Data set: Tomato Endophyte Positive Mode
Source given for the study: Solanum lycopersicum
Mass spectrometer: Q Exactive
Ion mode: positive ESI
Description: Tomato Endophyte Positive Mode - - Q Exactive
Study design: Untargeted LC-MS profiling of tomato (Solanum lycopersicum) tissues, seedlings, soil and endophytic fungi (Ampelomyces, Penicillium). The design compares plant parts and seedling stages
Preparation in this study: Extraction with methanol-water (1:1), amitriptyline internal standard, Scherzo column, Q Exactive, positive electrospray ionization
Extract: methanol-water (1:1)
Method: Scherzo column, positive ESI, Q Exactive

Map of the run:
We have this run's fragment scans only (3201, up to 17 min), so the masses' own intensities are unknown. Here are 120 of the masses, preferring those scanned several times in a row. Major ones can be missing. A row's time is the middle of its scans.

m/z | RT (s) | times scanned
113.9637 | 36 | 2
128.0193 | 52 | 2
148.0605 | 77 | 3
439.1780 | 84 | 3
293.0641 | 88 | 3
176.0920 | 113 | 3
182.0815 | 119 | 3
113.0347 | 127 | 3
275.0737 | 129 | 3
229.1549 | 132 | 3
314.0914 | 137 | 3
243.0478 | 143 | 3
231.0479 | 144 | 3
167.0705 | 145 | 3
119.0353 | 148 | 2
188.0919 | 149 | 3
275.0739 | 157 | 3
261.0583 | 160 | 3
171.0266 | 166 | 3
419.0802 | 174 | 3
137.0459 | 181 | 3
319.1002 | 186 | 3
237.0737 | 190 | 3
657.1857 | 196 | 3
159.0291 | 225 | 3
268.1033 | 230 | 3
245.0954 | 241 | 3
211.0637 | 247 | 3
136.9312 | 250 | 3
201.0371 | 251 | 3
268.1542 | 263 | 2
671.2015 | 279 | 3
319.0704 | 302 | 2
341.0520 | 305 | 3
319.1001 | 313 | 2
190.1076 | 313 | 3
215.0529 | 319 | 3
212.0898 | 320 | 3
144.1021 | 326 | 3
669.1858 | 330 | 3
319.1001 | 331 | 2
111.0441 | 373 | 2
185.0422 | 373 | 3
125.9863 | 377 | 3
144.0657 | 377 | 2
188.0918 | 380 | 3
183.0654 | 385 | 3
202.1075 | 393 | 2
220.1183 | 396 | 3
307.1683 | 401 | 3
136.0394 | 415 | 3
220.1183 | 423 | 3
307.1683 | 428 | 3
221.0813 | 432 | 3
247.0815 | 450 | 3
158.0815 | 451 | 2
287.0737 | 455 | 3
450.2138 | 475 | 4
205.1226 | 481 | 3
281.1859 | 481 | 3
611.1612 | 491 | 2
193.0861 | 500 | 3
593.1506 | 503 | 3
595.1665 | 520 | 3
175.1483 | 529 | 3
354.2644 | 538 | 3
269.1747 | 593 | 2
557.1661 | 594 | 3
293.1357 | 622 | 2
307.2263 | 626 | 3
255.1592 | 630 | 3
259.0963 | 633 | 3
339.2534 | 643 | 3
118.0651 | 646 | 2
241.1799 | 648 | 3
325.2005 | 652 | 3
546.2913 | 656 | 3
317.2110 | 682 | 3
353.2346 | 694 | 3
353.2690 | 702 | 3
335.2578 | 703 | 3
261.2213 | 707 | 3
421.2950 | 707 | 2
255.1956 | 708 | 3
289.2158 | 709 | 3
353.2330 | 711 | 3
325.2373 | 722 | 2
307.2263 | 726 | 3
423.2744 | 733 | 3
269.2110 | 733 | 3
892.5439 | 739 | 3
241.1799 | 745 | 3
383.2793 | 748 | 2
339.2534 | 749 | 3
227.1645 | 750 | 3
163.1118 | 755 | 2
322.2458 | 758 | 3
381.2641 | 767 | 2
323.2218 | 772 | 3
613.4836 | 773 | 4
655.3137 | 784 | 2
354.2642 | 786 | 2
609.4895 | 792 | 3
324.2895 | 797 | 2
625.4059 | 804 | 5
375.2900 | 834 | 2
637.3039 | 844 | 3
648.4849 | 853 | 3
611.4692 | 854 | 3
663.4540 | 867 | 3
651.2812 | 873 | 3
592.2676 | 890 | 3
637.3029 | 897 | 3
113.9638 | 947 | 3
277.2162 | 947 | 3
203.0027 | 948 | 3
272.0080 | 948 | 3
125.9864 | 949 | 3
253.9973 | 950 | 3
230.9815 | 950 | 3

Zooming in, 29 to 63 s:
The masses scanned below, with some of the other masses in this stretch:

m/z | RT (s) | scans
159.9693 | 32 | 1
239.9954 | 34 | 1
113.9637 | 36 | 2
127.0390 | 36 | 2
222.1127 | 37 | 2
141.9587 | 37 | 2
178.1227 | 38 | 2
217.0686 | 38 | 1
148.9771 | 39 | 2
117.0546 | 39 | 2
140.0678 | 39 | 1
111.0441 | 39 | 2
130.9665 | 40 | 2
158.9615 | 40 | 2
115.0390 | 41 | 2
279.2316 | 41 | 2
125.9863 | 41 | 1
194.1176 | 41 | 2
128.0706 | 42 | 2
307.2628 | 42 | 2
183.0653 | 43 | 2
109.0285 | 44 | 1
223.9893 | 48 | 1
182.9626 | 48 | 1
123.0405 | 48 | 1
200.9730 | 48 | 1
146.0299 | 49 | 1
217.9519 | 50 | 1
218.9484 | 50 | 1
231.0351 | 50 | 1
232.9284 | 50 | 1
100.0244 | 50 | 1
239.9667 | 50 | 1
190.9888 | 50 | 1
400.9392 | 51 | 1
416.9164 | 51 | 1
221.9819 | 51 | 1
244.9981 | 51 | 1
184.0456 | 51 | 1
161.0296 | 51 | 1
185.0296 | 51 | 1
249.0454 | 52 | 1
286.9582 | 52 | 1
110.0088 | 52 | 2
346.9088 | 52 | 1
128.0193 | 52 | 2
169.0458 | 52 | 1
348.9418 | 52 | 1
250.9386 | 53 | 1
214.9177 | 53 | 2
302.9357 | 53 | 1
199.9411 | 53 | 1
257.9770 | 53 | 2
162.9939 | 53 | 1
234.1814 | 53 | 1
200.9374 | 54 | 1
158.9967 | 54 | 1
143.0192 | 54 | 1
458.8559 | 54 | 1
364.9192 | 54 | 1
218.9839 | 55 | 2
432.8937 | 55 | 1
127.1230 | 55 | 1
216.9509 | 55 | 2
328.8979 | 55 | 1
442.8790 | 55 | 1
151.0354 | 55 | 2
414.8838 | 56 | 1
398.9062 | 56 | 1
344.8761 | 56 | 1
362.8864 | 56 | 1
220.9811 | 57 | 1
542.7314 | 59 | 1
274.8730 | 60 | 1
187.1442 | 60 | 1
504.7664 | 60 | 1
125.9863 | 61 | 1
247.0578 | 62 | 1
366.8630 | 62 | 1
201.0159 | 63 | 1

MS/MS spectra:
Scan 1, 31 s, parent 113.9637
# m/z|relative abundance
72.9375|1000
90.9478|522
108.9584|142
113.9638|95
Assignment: Likely iron adduct ion: FeC2H4NO+.

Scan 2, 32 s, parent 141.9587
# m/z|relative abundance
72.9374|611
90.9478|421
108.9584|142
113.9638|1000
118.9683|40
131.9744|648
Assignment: Reads as inorganic or metal-containing ion.

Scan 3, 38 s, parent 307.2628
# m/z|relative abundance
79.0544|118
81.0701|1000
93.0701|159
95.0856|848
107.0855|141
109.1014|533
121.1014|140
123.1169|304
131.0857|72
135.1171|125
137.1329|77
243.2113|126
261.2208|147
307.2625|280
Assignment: Likely formula C20H34O2 ([M+H]+, ion C20H35O2+).
Fragment ions: 307.2625 C20H35O2+ (precursor); 261.2208 C18H29O+ loss of C2H6O; 243.2113 C18H27+; 137.1329 C10H17+ loss of C10H18O2; 135.1171 C10H15+ loss of C10H20O2; 131.0857 C10H11+; 123.1169 C9H15+ loss of C11H20O2; 109.1014 C8H13+ loss of C12H22O2; 107.0855 C8H11+; 95.0856 C7H11+; 93.0701 C7H9+; 81.0701 C6H9+; 79.0544 C6H7+

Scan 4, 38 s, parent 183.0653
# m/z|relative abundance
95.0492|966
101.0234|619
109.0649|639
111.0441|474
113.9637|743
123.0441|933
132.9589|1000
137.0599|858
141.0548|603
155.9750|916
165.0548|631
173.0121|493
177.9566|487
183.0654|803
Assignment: The ion is C9H11O4+.
Fragment ions: 183.0654 C9H11O4+ (precursor); 165.0548 C9H9O3+ loss of H2O; 141.0548 C7H9O3+ loss of C2H2O; 137.0599 C8H9O2+ loss of CH2O2; 123.0441 C7H7O2+ loss of C2H4O2; 111.0441 C6H7O2+ loss of C3H4O2; 109.0649 C7H9O+ loss of C2H2O3; 101.0234 C4H5O3+ loss of C5H6O; 95.0492 C6H7O+ loss of C3H4O3

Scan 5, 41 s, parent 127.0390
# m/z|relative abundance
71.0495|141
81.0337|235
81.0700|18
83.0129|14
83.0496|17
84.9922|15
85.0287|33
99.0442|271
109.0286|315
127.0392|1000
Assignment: The ion is C6H7O3+.
Fragment ions: 127.0392 C6H7O3+ (precursor); 109.0286 C6H5O2+ loss of H2O; 99.0442 C5H7O2+ loss of CO; 85.0287 C4H5O2+ loss of C2H2O; 84.9922 C3HO3+ loss of C3H6; 83.0496 C5H7O+ loss of CO2; 83.0129 C4H3O2+ loss of C2H4O; 81.0337 C5H5O+ loss of CH2O2; 71.0495 C4H7O+ loss of C2O2

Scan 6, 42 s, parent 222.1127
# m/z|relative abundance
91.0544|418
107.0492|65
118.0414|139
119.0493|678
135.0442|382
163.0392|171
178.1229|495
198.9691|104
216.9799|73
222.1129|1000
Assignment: The ion is C12H16NO3+.
Fragment ions: 222.1129 C12H16NO3+ (precursor); 178.1229 C11H16NO+ loss of CO2; 163.0392 C9H7O3+ loss of C3H9N; 135.0442 C8H7O2+ loss of C4H9NO; 119.0493 C8H7O+ loss of C4H9NO2; 118.0414 C8H6O+•; 107.0492 C7H7O+ loss of C5H9NO2; 91.0544 C7H7+ loss of C5H9NO3

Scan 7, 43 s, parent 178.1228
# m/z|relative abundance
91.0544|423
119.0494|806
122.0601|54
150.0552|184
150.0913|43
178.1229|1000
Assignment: The ion is C11H16NO+.
Fragment ions: 178.1229 C11H16NO+ (precursor); 150.0913 C9H12NO+ loss of C2H4; 122.0601 C7H8NO+ loss of C4H8; 119.0494 C8H7O+ loss of C3H9N; 91.0544 C7H7+ loss of C4H9NO

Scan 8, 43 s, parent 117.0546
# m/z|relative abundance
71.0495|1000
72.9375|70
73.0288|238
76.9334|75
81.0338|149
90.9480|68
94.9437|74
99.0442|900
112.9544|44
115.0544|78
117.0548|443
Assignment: Likely formula C5H8O3 ([M+H]+, ion C5H9O3+).
Fragment ions: 117.0548 C5H9O3+ (precursor); 99.0442 C5H7O2+ loss of H2O; 81.0338 C5H5O+ loss of 2 H2O; 73.0288 C3H5O2+ loss of C2H4O; 71.0495 C4H7O+ loss of CH2O2

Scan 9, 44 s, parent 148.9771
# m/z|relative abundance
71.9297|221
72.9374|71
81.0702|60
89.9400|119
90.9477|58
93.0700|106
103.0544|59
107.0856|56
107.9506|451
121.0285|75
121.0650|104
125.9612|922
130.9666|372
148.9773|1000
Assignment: Likely iron adduct ion: FeC2H7NO3+.

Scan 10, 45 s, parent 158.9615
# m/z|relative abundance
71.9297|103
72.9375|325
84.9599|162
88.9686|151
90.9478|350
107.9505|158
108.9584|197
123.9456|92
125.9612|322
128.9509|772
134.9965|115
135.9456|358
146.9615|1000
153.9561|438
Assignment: Reads as salt cluster ion.

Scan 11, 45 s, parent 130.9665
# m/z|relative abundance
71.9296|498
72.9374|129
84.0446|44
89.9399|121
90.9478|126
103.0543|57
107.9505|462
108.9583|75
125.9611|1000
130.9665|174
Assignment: Reads as inorganic or metal-containing ion.

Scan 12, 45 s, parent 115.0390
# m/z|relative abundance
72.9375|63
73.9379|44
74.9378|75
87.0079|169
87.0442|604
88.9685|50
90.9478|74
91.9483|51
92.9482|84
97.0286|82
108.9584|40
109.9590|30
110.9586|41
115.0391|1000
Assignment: Likely formula C5H6O3 ([M+H]+, ion C5H7O3+). This scan alone may not settle the call.
Structure candidates for C5H6O3 [M+H]+, most likely first: 4-hydroxy-2,3-dihydropyran-6-one, O=C1C=C(O)CCO1 0.08; 2,3-dihydro-1,4-dioxepin-5-one, O=C1C=COCCO1 0.04; CC1=C(O)C(=O)CO1 0.04; other 0.84
Fragment ions: 115.0391 C5H7O3+ (precursor); 97.0286 C5H5O2+ loss of H2O; 87.0442 C4H7O2+ loss of CO; 87.0079 C3H3O3+ loss of C2H4

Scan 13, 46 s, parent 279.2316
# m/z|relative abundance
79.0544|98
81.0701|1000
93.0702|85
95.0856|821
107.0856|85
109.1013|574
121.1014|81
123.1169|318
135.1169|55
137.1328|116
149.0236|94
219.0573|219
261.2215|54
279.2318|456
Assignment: Tentative: FA 18:3 (C18H30O2, [M+H]+).
Fragment ions: 279.2318 C18H31O2+ (precursor); 261.2215 C18H29O+ loss of H2O; 137.1328 C10H17+ loss of C8H14O2; 135.1169 C10H15+ loss of C8H16O2; 123.1169 C9H15+ loss of C9H16O2; 109.1013 C8H13+ loss of C10H18O2; 107.0856 C8H11+ loss of C10H20O2; 95.0856 C7H11+ loss of C11H20O2; 93.0702 C7H9+ loss of C11H22O2; 81.0701 C6H9+ loss of C12H22O2; 79.0544 C6H7+

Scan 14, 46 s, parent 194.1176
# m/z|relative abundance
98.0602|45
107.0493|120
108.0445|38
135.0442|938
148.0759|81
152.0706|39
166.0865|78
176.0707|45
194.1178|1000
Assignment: The ion is C11H16NO2+.
Fragment ions: 194.1178 C11H16NO2+ (precursor); 166.0865 C9H12NO2+ loss of C2H4; 152.0706 C8H10NO2+ loss of C3H6; 148.0759 C9H10NO+ loss of C2H6O; 135.0442 C8H7O2+ loss of C3H9N; 108.0445 C6H6NO+ loss of C5H10O; 107.0493 C7H7O+ loss of C4H9NO; 98.0602 C5H8NO+ loss of C6H8O

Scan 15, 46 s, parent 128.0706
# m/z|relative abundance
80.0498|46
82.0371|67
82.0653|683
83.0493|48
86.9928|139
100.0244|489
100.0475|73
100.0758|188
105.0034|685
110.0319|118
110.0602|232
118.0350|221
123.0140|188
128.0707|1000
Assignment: The ion is C6H10NO2+.

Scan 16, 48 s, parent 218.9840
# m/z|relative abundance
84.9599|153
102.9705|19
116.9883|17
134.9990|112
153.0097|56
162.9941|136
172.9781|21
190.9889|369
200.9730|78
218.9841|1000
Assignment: Likely calcium adduct ion: CaC8H5NO4+.

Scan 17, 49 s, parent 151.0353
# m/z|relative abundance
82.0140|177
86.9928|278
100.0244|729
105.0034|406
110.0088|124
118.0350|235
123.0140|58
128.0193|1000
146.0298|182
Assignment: Likely magnesium adduct ion: MgC5H7N2O2+.

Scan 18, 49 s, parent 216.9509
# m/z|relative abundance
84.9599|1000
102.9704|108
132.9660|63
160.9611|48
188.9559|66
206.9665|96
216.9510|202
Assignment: Reads as inorganic or metal-containing ion.

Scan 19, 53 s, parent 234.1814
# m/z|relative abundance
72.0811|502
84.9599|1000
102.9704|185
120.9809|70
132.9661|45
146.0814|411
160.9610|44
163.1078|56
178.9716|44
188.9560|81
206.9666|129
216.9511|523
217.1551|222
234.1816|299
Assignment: The ion is C10H24N3O3+. This scan alone may not settle the call. Some main peaks are unassigned, so the spectrum may be mixed.

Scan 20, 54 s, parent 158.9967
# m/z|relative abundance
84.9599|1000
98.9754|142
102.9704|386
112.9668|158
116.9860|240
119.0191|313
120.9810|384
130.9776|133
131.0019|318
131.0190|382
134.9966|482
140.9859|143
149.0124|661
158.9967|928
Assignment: Reads as inorganic or metal-containing ion.

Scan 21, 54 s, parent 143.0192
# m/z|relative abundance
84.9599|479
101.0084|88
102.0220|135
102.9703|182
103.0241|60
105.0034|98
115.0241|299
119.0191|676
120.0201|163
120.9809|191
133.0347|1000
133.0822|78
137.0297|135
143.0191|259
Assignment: Likely magnesium adduct ion: MgC4H7O4+.

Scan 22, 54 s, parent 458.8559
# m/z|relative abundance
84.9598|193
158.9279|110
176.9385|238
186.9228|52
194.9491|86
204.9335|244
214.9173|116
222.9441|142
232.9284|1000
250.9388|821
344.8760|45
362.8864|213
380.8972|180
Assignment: Reads as inorganic or metal-containing ion.

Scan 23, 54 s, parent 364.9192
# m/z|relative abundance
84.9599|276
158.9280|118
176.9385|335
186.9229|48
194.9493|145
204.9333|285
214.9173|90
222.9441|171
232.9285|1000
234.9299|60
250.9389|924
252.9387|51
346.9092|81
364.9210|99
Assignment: Reads as inorganic or metal-containing ion.

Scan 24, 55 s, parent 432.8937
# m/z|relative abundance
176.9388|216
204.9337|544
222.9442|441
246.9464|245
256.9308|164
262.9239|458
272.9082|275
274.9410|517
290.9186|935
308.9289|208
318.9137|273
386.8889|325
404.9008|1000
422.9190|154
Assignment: Reads as inorganic or metal-containing ion.

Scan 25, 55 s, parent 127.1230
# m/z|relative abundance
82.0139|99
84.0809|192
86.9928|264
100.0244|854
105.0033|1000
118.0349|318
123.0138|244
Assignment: The ion is C7H15N2+. Another ion of the same compound would help confirm this. Some main peaks are unassigned, so the spectrum may be mixed.

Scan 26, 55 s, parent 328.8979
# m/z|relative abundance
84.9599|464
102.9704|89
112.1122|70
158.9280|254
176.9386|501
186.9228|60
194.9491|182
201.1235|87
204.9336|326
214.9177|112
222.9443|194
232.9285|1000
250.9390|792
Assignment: Reads as inorganic or metal-containing ion.

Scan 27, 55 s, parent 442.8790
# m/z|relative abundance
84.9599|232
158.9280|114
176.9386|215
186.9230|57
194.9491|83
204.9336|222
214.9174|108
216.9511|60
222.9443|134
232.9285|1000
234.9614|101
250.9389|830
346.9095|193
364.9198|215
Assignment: Reads as inorganic or metal-containing ion.

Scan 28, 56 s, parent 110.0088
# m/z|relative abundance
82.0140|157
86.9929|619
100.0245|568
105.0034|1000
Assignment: Likely magnesium adduct ion: MgC3H4NO2+.

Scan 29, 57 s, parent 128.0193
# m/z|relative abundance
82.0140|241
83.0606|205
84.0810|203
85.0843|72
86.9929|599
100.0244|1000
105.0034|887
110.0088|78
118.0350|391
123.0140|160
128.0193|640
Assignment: Likely magnesium adduct ion: MgC3H6NO3+.

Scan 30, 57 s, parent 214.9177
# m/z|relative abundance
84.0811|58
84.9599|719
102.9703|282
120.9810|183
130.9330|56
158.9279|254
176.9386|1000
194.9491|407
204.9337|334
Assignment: Reads as inorganic or metal-containing ion.

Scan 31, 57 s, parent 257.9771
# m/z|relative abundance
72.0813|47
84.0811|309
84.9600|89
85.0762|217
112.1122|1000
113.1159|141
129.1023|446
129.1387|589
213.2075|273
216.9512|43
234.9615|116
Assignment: Reads as inorganic or metal-containing ion. This scan alone may not settle the call.

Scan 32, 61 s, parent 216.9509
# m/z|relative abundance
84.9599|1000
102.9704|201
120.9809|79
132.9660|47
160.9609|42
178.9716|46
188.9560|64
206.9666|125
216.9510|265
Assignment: Reads as inorganic or metal-containing ion.

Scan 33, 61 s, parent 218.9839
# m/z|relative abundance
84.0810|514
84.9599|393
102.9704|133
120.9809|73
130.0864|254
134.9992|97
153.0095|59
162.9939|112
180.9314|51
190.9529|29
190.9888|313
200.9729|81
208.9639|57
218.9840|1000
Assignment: Reads as inorganic or metal-containing ion. This scan alone may not settle the call.

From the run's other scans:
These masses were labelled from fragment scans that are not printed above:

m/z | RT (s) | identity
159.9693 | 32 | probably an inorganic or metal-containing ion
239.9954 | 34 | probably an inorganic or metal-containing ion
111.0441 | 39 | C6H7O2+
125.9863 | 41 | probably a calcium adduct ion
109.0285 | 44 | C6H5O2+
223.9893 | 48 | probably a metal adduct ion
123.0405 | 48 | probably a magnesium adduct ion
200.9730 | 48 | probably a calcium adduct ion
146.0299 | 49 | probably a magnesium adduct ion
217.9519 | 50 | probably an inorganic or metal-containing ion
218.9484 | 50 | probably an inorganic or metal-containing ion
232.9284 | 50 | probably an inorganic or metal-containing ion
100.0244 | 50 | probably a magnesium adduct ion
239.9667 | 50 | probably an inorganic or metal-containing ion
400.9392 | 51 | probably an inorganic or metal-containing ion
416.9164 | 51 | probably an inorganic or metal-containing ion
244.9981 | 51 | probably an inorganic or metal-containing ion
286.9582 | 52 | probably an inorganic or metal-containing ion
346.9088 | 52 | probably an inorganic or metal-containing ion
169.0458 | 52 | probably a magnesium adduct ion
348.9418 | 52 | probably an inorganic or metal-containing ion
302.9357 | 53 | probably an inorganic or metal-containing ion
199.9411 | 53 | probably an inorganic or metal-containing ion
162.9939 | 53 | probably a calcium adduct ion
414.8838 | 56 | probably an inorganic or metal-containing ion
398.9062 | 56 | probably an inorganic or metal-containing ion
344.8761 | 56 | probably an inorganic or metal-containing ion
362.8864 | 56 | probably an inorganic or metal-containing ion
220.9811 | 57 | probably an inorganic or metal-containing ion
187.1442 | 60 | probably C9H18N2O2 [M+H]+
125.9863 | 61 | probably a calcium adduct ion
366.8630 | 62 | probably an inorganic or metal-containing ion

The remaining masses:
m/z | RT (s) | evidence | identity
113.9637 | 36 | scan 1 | probably an iron adduct ion
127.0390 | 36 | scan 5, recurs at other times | C6H7O3+ (perhaps background, or a peak's tail)
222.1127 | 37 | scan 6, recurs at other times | C12H16NO3+ (perhaps background, or a peak's tail)
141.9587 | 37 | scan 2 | probably an inorganic or metal-containing ion
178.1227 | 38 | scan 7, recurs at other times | C11H16NO+ (perhaps background, or a peak's tail)
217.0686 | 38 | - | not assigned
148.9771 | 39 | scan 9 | probably an iron adduct ion
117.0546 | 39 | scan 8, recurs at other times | probably C5H8O3 [M+H]+ (perhaps background, or a peak's tail)
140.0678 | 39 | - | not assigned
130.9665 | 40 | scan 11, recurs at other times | probably an inorganic or metal-containing ion (perhaps background, or a peak's tail)
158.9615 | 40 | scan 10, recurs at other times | probably a salt cluster ion (perhaps background, or a peak's tail)
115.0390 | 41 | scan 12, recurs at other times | probably C5H6O3 [M+H]+ (perhaps background, or a peak's tail)
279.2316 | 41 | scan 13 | tentatively FA 18:3 or an isomer, C18H30O2 [M+H]+
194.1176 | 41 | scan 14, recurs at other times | C11H16NO2+ (perhaps background, or a peak's tail)
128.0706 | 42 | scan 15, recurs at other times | probably C6H10NO2+ (perhaps background, or a peak's tail)
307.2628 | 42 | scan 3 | probably C20H34O2 [M+H]+
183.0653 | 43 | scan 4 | C9H11O4+
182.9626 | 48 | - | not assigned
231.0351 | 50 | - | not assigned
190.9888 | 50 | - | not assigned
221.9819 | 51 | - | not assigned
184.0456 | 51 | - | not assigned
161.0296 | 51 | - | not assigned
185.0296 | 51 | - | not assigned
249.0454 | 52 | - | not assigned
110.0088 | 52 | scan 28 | probably a magnesium adduct ion
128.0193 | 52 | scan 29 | probably a magnesium adduct ion
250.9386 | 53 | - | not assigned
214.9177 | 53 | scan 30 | probably an inorganic or metal-containing ion
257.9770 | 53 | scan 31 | probably an inorganic or metal-containing ion
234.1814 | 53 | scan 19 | probably C10H24N3O3+ (the spectrum may be mixed)
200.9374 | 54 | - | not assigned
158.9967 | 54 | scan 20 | probably an inorganic or metal-containing ion
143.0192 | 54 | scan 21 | probably a magnesium adduct ion
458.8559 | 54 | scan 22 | probably an inorganic or metal-containing ion
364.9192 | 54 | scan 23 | probably an inorganic or metal-containing ion
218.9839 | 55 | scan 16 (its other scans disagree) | probably a calcium adduct ion
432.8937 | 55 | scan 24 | probably an inorganic or metal-containing ion
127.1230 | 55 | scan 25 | probably C7H15N2+ (the spectrum may be mixed)
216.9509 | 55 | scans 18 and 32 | probably an inorganic or metal-containing ion
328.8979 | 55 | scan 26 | probably an inorganic or metal-containing ion
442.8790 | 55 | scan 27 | probably an inorganic or metal-containing ion
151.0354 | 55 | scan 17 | probably a magnesium adduct ion
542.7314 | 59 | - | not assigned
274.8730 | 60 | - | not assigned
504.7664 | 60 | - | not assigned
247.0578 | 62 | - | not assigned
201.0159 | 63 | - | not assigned